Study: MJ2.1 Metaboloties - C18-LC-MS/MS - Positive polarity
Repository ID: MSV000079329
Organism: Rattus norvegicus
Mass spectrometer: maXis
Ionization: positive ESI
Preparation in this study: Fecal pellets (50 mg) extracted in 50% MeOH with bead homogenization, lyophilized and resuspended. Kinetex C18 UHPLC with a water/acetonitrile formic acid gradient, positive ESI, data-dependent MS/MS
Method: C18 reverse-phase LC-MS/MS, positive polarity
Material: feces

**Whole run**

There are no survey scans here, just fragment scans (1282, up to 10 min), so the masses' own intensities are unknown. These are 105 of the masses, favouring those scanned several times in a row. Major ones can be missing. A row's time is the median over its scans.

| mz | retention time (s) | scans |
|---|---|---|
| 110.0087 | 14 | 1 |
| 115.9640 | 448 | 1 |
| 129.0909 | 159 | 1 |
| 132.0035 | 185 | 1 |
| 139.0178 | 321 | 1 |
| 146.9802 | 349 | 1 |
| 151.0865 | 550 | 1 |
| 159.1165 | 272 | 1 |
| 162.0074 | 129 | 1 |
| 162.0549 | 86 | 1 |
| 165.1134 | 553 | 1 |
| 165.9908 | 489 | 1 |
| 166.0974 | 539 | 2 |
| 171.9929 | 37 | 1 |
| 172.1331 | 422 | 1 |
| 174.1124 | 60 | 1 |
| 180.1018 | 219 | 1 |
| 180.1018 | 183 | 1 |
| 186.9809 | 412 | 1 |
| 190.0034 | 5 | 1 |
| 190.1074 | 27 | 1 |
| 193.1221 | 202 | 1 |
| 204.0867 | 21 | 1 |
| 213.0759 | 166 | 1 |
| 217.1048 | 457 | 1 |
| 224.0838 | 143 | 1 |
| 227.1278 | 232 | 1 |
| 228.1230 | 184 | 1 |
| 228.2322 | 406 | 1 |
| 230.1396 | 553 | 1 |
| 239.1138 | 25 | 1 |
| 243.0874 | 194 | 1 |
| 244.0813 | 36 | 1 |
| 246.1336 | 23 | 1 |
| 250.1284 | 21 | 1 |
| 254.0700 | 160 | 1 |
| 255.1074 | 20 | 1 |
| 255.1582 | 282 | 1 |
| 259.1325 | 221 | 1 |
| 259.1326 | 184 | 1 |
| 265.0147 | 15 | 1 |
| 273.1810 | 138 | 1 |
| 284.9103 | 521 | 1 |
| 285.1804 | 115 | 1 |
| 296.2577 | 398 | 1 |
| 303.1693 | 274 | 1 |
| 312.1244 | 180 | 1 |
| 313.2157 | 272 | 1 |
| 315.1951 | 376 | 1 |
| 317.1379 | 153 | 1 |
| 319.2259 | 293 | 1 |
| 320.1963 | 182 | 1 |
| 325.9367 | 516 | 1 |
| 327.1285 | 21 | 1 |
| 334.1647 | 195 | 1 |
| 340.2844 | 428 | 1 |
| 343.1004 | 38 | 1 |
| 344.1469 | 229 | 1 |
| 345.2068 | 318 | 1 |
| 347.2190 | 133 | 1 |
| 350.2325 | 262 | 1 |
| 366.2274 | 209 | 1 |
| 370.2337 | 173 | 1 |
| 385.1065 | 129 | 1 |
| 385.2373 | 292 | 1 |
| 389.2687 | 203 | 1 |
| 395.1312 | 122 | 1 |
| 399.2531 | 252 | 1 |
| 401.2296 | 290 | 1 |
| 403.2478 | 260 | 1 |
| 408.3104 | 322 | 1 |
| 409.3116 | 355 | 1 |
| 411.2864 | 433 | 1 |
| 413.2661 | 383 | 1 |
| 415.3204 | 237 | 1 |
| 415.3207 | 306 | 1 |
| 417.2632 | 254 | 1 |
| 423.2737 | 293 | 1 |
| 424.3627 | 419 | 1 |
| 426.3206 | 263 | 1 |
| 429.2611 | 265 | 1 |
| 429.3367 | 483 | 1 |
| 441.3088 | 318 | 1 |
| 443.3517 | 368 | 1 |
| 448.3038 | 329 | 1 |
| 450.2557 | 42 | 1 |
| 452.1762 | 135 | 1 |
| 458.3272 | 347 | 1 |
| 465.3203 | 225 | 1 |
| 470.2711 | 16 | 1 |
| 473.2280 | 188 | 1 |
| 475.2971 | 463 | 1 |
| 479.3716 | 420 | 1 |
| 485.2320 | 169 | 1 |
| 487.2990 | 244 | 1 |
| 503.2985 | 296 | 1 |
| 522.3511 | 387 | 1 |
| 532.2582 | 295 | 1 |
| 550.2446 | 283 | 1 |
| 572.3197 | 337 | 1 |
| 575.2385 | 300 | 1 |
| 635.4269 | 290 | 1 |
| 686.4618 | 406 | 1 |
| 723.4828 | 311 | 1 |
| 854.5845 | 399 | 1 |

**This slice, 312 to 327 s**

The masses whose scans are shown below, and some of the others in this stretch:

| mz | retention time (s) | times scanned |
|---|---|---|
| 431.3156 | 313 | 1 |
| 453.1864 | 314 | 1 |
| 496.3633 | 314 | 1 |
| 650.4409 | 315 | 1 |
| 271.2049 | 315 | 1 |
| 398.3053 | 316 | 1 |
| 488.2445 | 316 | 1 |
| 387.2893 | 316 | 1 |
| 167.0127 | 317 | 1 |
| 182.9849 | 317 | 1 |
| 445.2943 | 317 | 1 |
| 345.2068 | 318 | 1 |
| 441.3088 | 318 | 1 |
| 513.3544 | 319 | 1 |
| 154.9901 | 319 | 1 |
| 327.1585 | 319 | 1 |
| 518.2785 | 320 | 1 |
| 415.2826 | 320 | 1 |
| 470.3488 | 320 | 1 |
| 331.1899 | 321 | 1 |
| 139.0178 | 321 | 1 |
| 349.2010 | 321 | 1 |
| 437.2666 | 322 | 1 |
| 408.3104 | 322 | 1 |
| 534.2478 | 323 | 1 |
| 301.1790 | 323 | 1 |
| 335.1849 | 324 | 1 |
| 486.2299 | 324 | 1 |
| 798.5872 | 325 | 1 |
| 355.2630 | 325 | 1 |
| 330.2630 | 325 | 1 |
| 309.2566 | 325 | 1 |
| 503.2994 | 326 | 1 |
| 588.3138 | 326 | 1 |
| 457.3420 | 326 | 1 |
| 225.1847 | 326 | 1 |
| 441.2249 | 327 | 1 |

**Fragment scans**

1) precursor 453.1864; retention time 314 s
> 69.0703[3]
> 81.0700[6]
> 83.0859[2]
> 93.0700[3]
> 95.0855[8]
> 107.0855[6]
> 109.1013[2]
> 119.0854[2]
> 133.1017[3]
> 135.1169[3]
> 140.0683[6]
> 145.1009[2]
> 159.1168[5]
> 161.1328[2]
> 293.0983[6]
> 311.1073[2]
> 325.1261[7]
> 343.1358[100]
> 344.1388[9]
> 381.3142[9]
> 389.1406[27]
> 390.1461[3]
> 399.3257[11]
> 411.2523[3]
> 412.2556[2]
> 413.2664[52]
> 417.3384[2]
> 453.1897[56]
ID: Fragments with one fitting formula: 107.0855 C8H11+, 95.0855 C7H11+, 81.0700 C6H9+.

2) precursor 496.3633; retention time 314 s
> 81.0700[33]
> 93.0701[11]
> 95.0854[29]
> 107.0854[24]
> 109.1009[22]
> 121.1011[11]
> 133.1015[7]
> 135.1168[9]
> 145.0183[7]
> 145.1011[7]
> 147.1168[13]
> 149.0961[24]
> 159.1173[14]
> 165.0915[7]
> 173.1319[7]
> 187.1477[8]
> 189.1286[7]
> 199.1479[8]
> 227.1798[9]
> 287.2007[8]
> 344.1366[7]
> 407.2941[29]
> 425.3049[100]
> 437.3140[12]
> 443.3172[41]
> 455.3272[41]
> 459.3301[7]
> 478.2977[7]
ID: Ion C28H50NO6+, likely [M+NH4]+ of C28H46O6; structure open.
Structure candidates for C28H46O6 [M+NH4]+, most likely first: 0.09 CC(CC=CC(CO)CC(=O)O)C1CCC2C3C(O)CC4CC(O)CCC4(C)C3CC(O)C12C; 0.05 CC(CCC(=O)O)C1CCC2C3C(CC(O)C12C)C1(C)CCC(O)CC1CC3(O)C(C)(C)C=O; 0.04 CCC1C(O)C2C(CC(O)C3(C)C(C(C)CC4(C(=O)O)CC4O)CCC23)C2(C)CCC(O)CC12; 0.82 something else
Annotated peaks: 81.0700: C6H9+; 93.0701: C7H9+; 95.0854: C7H11+; 107.0854: C8H11+; 109.1009: C8H13+; 121.1011: C9H13+; 133.1015: C10H13+; 135.1168: C10H15+; 145.1011: C11H13+; 147.1168: C11H15+; 149.0961: C10H13O+; 159.1173: C12H15+; 165.0915: C10H13O2+; 173.1319: C13H17+; 187.1477: C14H19+; 199.1479: C15H19+; 227.1798: C17H23+; 407.2941: C28H39O2+; 425.3049: C28H41O3+; 437.3140: C25H43NO5+•; 443.3172: C28H43O4+ (2 H2O + NH3 lost)

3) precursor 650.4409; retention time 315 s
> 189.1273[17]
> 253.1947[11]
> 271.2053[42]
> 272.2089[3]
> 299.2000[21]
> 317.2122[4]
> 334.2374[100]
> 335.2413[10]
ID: Tentative formulas, best first: C40H60NO6+ 0.69. If C40H60NO6+: fragment formulas: 334.2374 C20H32NO3+, 317.2122 C20H29O3+, 299.2000 C20H27O2+, 271.2053 C19H27O+, 253.1947 C19H25+, 189.1273 C13H17O+.

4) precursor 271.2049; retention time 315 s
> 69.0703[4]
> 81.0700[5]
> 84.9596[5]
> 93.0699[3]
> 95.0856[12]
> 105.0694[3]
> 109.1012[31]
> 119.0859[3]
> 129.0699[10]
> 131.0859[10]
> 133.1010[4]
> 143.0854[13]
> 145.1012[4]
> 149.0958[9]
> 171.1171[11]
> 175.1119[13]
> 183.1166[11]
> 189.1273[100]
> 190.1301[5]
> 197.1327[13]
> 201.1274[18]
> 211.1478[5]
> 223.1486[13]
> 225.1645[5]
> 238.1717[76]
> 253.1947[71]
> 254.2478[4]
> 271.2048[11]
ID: The ion is C19H27O+. Possibly formed in the source.
Annotated peaks: 81.0700: C6H9+; 95.0856: C7H11+; 109.1012: C8H13+; 129.0699: C10H9+; 131.0859: C10H11+; 143.0854: C11H11+; 149.0958: C10H13O+; 171.1171: C13H15+; 175.1119: C12H15O+ (C7H12 lost); 183.1166: C14H15+ (C5H12O lost); 189.1273: C13H17O+ (C6H10 lost); 197.1327: C15H17+ (C4H10O lost); 201.1274: C14H17O+ (C5H10 lost); 211.1478: C16H19+ (C3H8O lost); 223.1486: C17H19+; 225.1645: C17H21+ (C2H6O lost); 238.1717: C18H22+•; 253.1947: C19H25+ (H2O lost); 271.2048: C19H27O+ precursor

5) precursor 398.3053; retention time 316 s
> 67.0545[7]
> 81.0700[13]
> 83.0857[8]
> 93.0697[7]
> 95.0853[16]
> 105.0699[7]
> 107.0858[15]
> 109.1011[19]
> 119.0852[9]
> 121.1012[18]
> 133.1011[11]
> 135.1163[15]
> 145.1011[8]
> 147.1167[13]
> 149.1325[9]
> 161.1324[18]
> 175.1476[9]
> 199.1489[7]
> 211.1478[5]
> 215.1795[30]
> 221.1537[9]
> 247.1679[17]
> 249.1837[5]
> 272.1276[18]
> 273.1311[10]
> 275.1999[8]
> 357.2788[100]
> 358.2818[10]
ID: Best ion formula, uncertain: C26H40NO2+.
Structure candidates for C26H43NO4 [M+H-2H2O]+, most likely first: 0.10 CC(=O)NC1CC2CC(O)CCC2(C)C2CCC3(C)C(C(C)CCC(=O)O)CCC3C12; 0.07 CC(=O)NC1CCC2(C)C(C1)CC(O)C1C2CCC2(C)C(C(C)CCC(=O)O)CCC12 (in silico); 0.83 something else
Annotated peaks: 67.0545: C5H7+; 81.0700: C6H9+; 83.0857: C6H11+; 93.0697: C7H9+; 95.0853: C7H11+; 105.0699: C8H9+; 107.0858: C8H11+; 109.1011: C8H13+; 119.0852: C9H11+; 121.1012: C9H13+; 133.1011: C10H13+; 135.1163: C10H15+; 145.1011: C11H13+; 147.1167: C11H15+; 149.1325: C11H17+; 161.1324: C12H17+; 175.1476: C13H19+; 199.1489: C15H19+; 211.1478: C16H19+; 215.1795: C16H23+; 221.1537: C14H21O2+; 249.1837: C16H25O2+; 275.1999: C18H27O2+; 357.2788: C24H37O2+ (C2H3N lost)

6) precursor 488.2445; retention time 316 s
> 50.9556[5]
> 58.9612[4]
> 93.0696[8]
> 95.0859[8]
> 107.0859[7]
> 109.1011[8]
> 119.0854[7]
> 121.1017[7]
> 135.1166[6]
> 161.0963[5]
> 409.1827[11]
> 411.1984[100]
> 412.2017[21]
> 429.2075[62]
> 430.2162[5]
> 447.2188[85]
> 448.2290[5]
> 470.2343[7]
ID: Tentative formulas, best first: C27H38NO5S+ 0.14. Fragments with one fitting formula: 135.1166 C10H15+, 121.1017 C9H13+, 119.0854 C9H11+, 109.1011 C8H13+, 107.0859 C8H11+, 95.0859 C7H11+, 93.0696 C7H9+.

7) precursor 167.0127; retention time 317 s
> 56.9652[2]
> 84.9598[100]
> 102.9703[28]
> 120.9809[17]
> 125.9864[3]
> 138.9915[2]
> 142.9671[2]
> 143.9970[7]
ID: Reads as inorganic or metal-containing ion.

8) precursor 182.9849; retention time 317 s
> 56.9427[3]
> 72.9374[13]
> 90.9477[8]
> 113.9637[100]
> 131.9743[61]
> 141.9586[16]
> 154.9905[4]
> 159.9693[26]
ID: Reads as inorganic or metal-containing ion.

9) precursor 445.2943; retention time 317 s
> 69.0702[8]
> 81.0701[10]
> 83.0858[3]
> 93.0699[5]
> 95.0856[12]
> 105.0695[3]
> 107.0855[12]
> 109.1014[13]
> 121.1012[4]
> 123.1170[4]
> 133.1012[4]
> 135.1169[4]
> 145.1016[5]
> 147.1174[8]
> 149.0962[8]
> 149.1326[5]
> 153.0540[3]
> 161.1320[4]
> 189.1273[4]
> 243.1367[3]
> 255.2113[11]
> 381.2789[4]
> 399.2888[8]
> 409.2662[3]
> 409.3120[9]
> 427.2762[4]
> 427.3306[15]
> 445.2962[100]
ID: The ion is C27H41O5+.
Annotated peaks: 69.0702: C5H9+; 81.0701: C6H9+; 83.0858: C6H11+; 93.0699: C7H9+; 95.0856: C7H11+; 105.0695: C8H9+; 107.0855: C8H11+; 109.1014: C8H13+; 121.1012: C9H13+; 123.1170: C9H15+; 133.1012: C10H13+; 135.1169: C10H15+; 145.1016: C11H13+; 147.1174: C11H15+; 149.0962: C10H13O+; 149.1326: C11H17+; 153.0540: C8H9O3+; 161.1320: C12H17+; 189.1273: C13H17O+; 255.2113: C19H27+; 381.2789: C26H37O2+ (CH2O2 + H2O lost); 399.2888: C26H39O3+ (CH2O2 lost); 445.2962: C27H41O5+ precursor

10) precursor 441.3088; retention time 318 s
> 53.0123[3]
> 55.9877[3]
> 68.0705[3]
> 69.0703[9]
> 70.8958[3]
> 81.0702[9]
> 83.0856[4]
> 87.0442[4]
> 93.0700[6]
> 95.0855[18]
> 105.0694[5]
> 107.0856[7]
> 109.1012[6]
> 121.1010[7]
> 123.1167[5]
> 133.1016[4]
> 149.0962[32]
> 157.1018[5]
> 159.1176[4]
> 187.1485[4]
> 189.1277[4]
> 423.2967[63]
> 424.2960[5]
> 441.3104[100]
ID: Tentative formulas, best first: C20H46N2O6P+ 0.78; C25H42N2NaO3+ 0.19. Top candidate: [M+H]+ of C20H45N2O6P. If C20H46N2O6P+: fragment formulas: 423.2967 C20H44N2O5P+, 189.1277 C13H17O+, 187.1485 C14H19+, 159.1176 C12H15+, 157.1018 C12H13+, 149.0962 C10H13O+, 133.1016 C10H13+, 123.1167 C9H15+, 121.1010 C9H13+, 109.1012 C8H13+, 107.0856 C8H11+, 105.0694 C8H9+, 95.0855 C7H11+, 93.0700 C7H9+, 87.0442 C4H7O2+, 83.0856 C6H11+, 81.0702 C6H9+, 69.0703 C5H9+.

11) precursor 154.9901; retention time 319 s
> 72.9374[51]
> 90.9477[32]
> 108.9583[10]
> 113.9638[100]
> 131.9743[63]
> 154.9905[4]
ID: Reads as inorganic or metal-containing ion.

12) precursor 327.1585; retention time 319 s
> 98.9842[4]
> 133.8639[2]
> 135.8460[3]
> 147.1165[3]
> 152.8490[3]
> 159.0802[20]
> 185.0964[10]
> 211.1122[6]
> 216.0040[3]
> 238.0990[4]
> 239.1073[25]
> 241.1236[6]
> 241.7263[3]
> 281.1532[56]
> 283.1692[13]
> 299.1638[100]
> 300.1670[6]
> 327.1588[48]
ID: The ion is C20H23O4+.
Structure candidates for C20H22O4 [M+H]+, most likely first: 0.24 triptonolide, CC(C)c1ccc2c(c1O)C(=O)CC1C3=C(CCC21C)C(=O)OC3; 0.11 CC(C)C1=CC2=CC3OC(=O)C4(C)CCC=C(C2=C(O)C1=O)C34C; 0.09 CC(C)c1cc2c(cc1O)C1(C)CCCC3(C)C(=O)OC(=C31)C2=O; 0.05 Triptoquinonide, CC(C)C1=CC(=O)C2=C(CCC3C4=C(CCC23C)C(=O)OC4)C1=O; 0.51 something else
Annotated peaks: 159.0802: C11H11O+; 185.0964: C13H13O+; 211.1122: C15H15O+; 239.1073: C16H15O2+ (C4H8O2 lost); 281.1532: C19H21O2+ (CH2O2 lost); 283.1692: C19H23O2+ (CO2 lost); 299.1638: C19H23O3+ (CO lost); 327.1588: C20H23O4+ precursor

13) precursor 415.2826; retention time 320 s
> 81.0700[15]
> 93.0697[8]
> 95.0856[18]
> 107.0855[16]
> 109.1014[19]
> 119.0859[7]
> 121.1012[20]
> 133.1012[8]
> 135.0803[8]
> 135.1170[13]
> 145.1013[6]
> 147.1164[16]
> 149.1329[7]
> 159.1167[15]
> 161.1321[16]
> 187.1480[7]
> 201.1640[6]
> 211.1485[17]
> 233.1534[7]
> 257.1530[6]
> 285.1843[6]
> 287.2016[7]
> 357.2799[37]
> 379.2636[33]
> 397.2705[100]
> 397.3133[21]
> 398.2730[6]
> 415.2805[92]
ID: Ion C24H40NaO4+, likely [M+Na]+ of C24H40O4; structure open.
Structure candidates for C24H40O4 [M+Na]+, most likely first: 0.11 Isodeoxycholic acid, CC(CCC(=O)O)C1CCC2C3C(O)CC4CCCCC4(C)C3CC(O)C12C; 0.07 Deoxycholic acid, CC(CCC(=O)O)C1CCC2C3CCC4CC(O)CCC4(C)C3CC(O)C12C; 0.06 3alpha,7alpha,12alpha-Trihydroxy-5beta-cholan-24-al, CC(CCC=O)C1CCC2C3C(O)CC4CC(O)CCC4(C)C3CC(O)C12C; 0.05 CC(CCC(=O)O)C1CCC2C3CCC4CC(O)CCC4(C)C3C(O)CC12C; 0.05 Avideoxycholic acid, CC(CCC(=O)O)C1C(O)CC2C3CCC4CC(O)CCC4(C)C3CCC21C; 0.66 something else
Annotated peaks: 81.0700: C6H9+; 93.0697: C7H9+; 95.0856: C7H11+; 107.0855: C8H11+; 109.1014: C8H13+; 119.0859: C9H11+; 121.1012: C9H13+; 133.1012: C10H13+; 135.0803: C9H11O+; 135.1170: C10H15+; 145.1013: C11H13+; 147.1164: C11H15+; 149.1329: C11H17+; 159.1167: C12H15+; 161.1321: C12H17+; 187.1480: C14H19+; 201.1640: C15H21+; 211.1485: C16H19+; 233.1534: C15H21O2+; 287.2016: C19H27O2+; 357.2799: C24H37O2+; 397.2705: C24H38NaO3+ (H2O lost); 415.2805: C24H40NaO4+ precursor

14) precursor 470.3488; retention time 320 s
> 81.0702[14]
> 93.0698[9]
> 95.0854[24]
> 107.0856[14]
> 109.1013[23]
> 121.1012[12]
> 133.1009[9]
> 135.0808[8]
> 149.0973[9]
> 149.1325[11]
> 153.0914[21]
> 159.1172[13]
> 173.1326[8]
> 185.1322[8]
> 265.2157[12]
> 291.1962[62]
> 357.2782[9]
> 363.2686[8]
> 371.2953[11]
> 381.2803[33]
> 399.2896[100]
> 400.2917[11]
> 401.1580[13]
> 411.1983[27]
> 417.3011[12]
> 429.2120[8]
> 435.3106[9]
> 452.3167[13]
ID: Ion C26H48NO6+, likely [M+NH4]+ of C26H44O6; structure open.
Annotated peaks: 81.0702: C6H9+; 93.0698: C7H9+; 95.0854: C7H11+; 107.0856: C8H11+; 109.1013: C8H13+; 121.1012: C9H13+; 133.1009: C10H13+; 135.0808: C9H11O+; 149.1325: C11H17+; 153.0914: C9H13O2+; 159.1172: C12H15+; 173.1326: C13H17+; 185.1322: C14H17+; 265.2157: C17H29O2+; 357.2782: C24H37O2+; 371.2953: C25H39O2+; 381.2803: C26H37O2+; 399.2896: C26H39O3+; 417.3011: C26H41O4+ (2 H2O + NH3 lost); 435.3106: C26H43O5+ (H2O + NH3 lost)

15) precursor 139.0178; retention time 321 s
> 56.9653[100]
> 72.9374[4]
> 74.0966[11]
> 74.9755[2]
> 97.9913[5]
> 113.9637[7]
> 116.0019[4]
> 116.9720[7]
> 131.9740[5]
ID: Reads as inorganic or metal-containing ion.

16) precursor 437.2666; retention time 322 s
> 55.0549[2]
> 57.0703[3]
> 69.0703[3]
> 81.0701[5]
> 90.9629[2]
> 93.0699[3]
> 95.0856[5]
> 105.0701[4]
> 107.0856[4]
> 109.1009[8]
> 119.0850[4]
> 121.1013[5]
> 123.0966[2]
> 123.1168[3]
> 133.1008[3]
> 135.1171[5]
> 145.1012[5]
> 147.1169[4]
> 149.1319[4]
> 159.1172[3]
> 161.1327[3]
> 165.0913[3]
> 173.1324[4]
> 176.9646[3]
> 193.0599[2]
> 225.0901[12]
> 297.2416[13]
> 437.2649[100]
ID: Tentative formulas, best first: C21H42O7P+ 0.48; C28H37O4+ 0.29. Fragments with one fitting formula: 173.1324 C13H17+, 161.1327 C12H17+, 159.1172 C12H15+, 149.1319 C11H17+, 147.1169 C11H15+, 145.1012 C11H13+, 135.1171 C10H15+, 133.1008 C10H13+, 123.1168 C9H15+, 121.1013 C9H13+, 119.0850 C9H11+, 109.1009 C8H13+, 107.0856 C8H11+, 105.0701 C8H9+, 95.0856 C7H11+, 93.0699 C7H9+, 81.0701 C6H9+, 69.0703 C5H9+, 57.0703 C4H9+, 55.0549 C4H7+.

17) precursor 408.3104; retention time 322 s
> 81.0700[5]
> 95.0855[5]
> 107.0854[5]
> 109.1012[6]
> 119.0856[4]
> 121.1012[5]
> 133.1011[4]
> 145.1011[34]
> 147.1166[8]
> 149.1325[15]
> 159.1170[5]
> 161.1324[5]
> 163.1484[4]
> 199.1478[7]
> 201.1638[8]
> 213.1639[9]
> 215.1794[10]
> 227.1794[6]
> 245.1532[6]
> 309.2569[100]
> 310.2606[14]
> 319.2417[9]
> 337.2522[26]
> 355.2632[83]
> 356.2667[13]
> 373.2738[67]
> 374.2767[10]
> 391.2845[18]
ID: Tentative: 12-Ketolithocholic acid (C24H38O4, [M+NH4]+), CC(CCC(=O)O)C1CCC2C3CCC4CC(O)CCC4(C)C3CC(=O)C12C, or a close isomer.
Annotated peaks: 81.0700: C6H9+; 95.0855: C7H11+; 107.0854: C8H11+; 109.1012: C8H13+; 119.0856: C9H11+; 121.1012: C9H13+; 133.1011: C10H13+; 145.1011: C11H13+; 147.1166: C11H15+; 149.1325: C11H17+; 159.1170: C12H15+; 161.1324: C12H17+; 163.1484: C12H19+; 199.1478: C15H19+; 201.1638: C15H21+; 213.1639: C16H21+; 215.1794: C16H23+; 309.2569: C23H33+; 337.2522: C24H33O+; 355.2632: C24H35O2+ (2 H2O + NH3 lost); 373.2738: C24H37O3+ (H2O + NH3 lost); 391.2845: C24H39O4+ (NH3 lost)

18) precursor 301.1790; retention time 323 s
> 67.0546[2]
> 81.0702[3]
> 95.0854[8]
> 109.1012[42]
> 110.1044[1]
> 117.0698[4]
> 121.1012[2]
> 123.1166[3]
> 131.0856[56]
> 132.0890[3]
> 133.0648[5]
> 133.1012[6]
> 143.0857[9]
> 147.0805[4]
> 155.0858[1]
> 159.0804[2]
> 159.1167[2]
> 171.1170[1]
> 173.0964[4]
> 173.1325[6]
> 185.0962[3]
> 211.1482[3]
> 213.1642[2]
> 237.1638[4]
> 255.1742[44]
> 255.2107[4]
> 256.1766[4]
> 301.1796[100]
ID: The ion is C19H25O3+.
Annotated peaks: 81.0702: C6H9+; 95.0854: C7H11+; 109.1012: C8H13+; 117.0698: C9H9+; 121.1012: C9H13+; 123.1166: C9H15+; 131.0856: C10H11+; 133.0648: C9H9O+; 133.1012: C10H13+; 143.0857: C11H11+; 147.0805: C10H11O+; 173.0964: C12H13O+; 173.1325: C13H17+; 185.0962: C13H13O+; 211.1482: C16H19+ (C3H6O3 lost); 213.1642: C16H21+ (C3H4O3 lost); 237.1638: C18H21+ (CH2O2 + H2O lost); 255.1742: C18H23O+ (CH2O2 lost); 301.1796: C19H25O3+ precursor

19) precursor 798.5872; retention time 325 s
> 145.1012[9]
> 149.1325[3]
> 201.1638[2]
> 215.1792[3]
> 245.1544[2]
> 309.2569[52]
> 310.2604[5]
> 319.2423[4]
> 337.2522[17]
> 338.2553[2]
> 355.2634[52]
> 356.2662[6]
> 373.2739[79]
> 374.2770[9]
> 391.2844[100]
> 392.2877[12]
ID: Comes out with scan 17, and together they fit one molecule, C24H38O4, as [M+NH4]+ there and [2M+NH4]+ here. Tentatively 12-Ketolithocholic acid, CC(CCC(=O)O)C1CCC2C3CCC4CC(O)CCC4(C)C3CC(=O)C12C (C24H38O4, [2M+NH4]+). Class: Steroids and steroid derivatives. Another ion of the same compound would help confirm this.
Annotated peaks: 145.1012: C11H13+; 309.2569: C23H33+; 337.2522: C24H33O+; 355.2634: C24H35O2+; 373.2739: C24H37O3+; 391.2844: C24H39O4+

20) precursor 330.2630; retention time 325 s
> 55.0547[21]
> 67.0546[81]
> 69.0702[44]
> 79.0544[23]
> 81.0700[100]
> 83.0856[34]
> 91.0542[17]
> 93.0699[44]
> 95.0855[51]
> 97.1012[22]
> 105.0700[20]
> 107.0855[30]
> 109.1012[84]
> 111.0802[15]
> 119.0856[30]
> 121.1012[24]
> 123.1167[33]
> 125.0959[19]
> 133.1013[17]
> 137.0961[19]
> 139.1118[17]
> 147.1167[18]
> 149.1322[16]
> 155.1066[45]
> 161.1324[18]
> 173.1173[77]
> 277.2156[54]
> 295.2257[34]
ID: Ion C18H36NO4+, likely [M+NH4]+ of C18H32O4; structure open.
Annotated peaks: 55.0547: C4H7+; 67.0546: C5H7+; 69.0702: C5H9+; 79.0544: C6H7+; 81.0700: C6H9+; 83.0856: C6H11+; 91.0542: C7H7+; 93.0699: C7H9+; 95.0855: C7H11+; 97.1012: C7H13+; 105.0700: C8H9+; 107.0855: C8H11+; 109.1012: C8H13+; 111.0802: C7H11O+; 119.0856: C9H11+; 121.1012: C9H13+; 123.1167: C9H15+; 125.0959: C8H13O+; 133.1013: C10H13+; 137.0961: C9H13O+; 139.1118: C9H15O+; 147.1167: C11H15+; 149.1322: C11H17+; 155.1066: C9H15O2+; 161.1324: C12H17+; 173.1173: C9H17O3+; 277.2156: C18H29O2+ (2 H2O + NH3 lost); 295.2257: C18H31O3+ (H2O + NH3 lost)

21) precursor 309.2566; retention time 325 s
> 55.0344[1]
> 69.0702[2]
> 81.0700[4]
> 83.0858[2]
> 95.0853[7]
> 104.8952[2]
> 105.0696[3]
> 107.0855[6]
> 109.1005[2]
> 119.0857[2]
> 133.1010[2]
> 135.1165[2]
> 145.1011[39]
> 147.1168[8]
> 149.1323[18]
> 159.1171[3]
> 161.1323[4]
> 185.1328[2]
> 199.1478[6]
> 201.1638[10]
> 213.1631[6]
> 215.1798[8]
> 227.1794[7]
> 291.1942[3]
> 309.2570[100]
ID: Best ion formula, uncertain: C23H33+. Another ion of the same compound would help confirm this.
Annotated peaks: 69.0702: C5H9+; 81.0700: C6H9+; 83.0858: C6H11+; 95.0853: C7H11+; 105.0696: C8H9+; 107.0855: C8H11+; 109.1005: C8H13+; 119.0857: C9H11+; 133.1010: C10H13+; 135.1165: C10H15+; 145.1011: C11H13+; 147.1168: C11H15+; 149.1323: C11H17+; 159.1171: C12H15+; 161.1323: C12H17+; 185.1328: C14H17+; 199.1478: C15H19+; 201.1638: C15H21+; 213.1631: C16H21+ (C7H12 lost); 215.1798: C16H23+ (C7H10 lost); 227.1794: C17H23+ (C6H10 lost); 309.2570: C23H33+ precursor

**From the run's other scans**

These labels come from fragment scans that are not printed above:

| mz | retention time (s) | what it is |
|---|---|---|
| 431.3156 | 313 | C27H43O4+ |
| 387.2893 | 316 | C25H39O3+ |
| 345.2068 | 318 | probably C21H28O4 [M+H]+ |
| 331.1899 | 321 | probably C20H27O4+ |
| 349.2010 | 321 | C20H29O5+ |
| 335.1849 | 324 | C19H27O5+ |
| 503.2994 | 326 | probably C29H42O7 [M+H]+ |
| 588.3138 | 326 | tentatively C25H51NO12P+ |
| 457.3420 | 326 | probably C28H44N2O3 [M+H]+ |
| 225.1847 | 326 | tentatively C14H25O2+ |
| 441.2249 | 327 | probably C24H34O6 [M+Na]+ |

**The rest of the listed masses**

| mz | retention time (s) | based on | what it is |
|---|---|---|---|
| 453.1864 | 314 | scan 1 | unknown |
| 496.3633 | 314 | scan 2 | probably C28H46O6 [M+NH4]+ |
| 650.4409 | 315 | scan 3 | unknown |
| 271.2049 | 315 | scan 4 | C19H27O+ |
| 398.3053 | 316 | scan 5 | tentatively C26H40NO2+ |
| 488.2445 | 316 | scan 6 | unknown |
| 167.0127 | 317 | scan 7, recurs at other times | probably an inorganic or metal-containing ion (perhaps background, or a peak's tail) |
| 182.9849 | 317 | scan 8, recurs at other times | probably an inorganic or metal-containing ion (perhaps background, or a peak's tail) |
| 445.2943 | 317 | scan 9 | C27H41O5+ |
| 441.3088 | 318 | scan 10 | unknown |
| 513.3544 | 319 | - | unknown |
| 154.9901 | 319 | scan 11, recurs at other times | probably an inorganic or metal-containing ion (perhaps background, or a peak's tail) |
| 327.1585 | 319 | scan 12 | C20H23O4+ |
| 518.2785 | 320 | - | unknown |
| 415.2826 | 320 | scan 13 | probably C24H40O4 [M+Na]+ |
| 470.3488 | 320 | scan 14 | probably C26H44O6 [M+NH4]+ |
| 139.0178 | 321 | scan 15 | probably an inorganic or metal-containing ion |
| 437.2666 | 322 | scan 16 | unknown |
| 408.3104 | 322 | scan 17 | tentatively 12-Ketolithocholic acid or an isomer, C24H38O4 [M+NH4]+ |
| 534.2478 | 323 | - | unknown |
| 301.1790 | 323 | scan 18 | C19H25O3+ |
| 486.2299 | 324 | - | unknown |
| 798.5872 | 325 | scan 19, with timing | probably [2M+NH4]+ of the molecule that gives 408.3104 (tentatively 12-Ketolithocholic acid or an isomer) |
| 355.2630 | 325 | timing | probably [M+H-2H2O]+ of the molecule that gives 408.3104 (tentatively 12-Ketolithocholic acid or an isomer) |
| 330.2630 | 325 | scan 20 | probably C18H32O4 [M+NH4]+ |
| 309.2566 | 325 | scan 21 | tentatively C23H33+ |

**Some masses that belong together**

- At 322 s, 3 masses probably come from one molecule, tentatively 12-Ketolithocholic acid or an isomer (C24H38O4): 408.3104 [M+NH4]+, 355.2630 [M+H-2H2O]+ and 798.5872 [2M+NH4]+.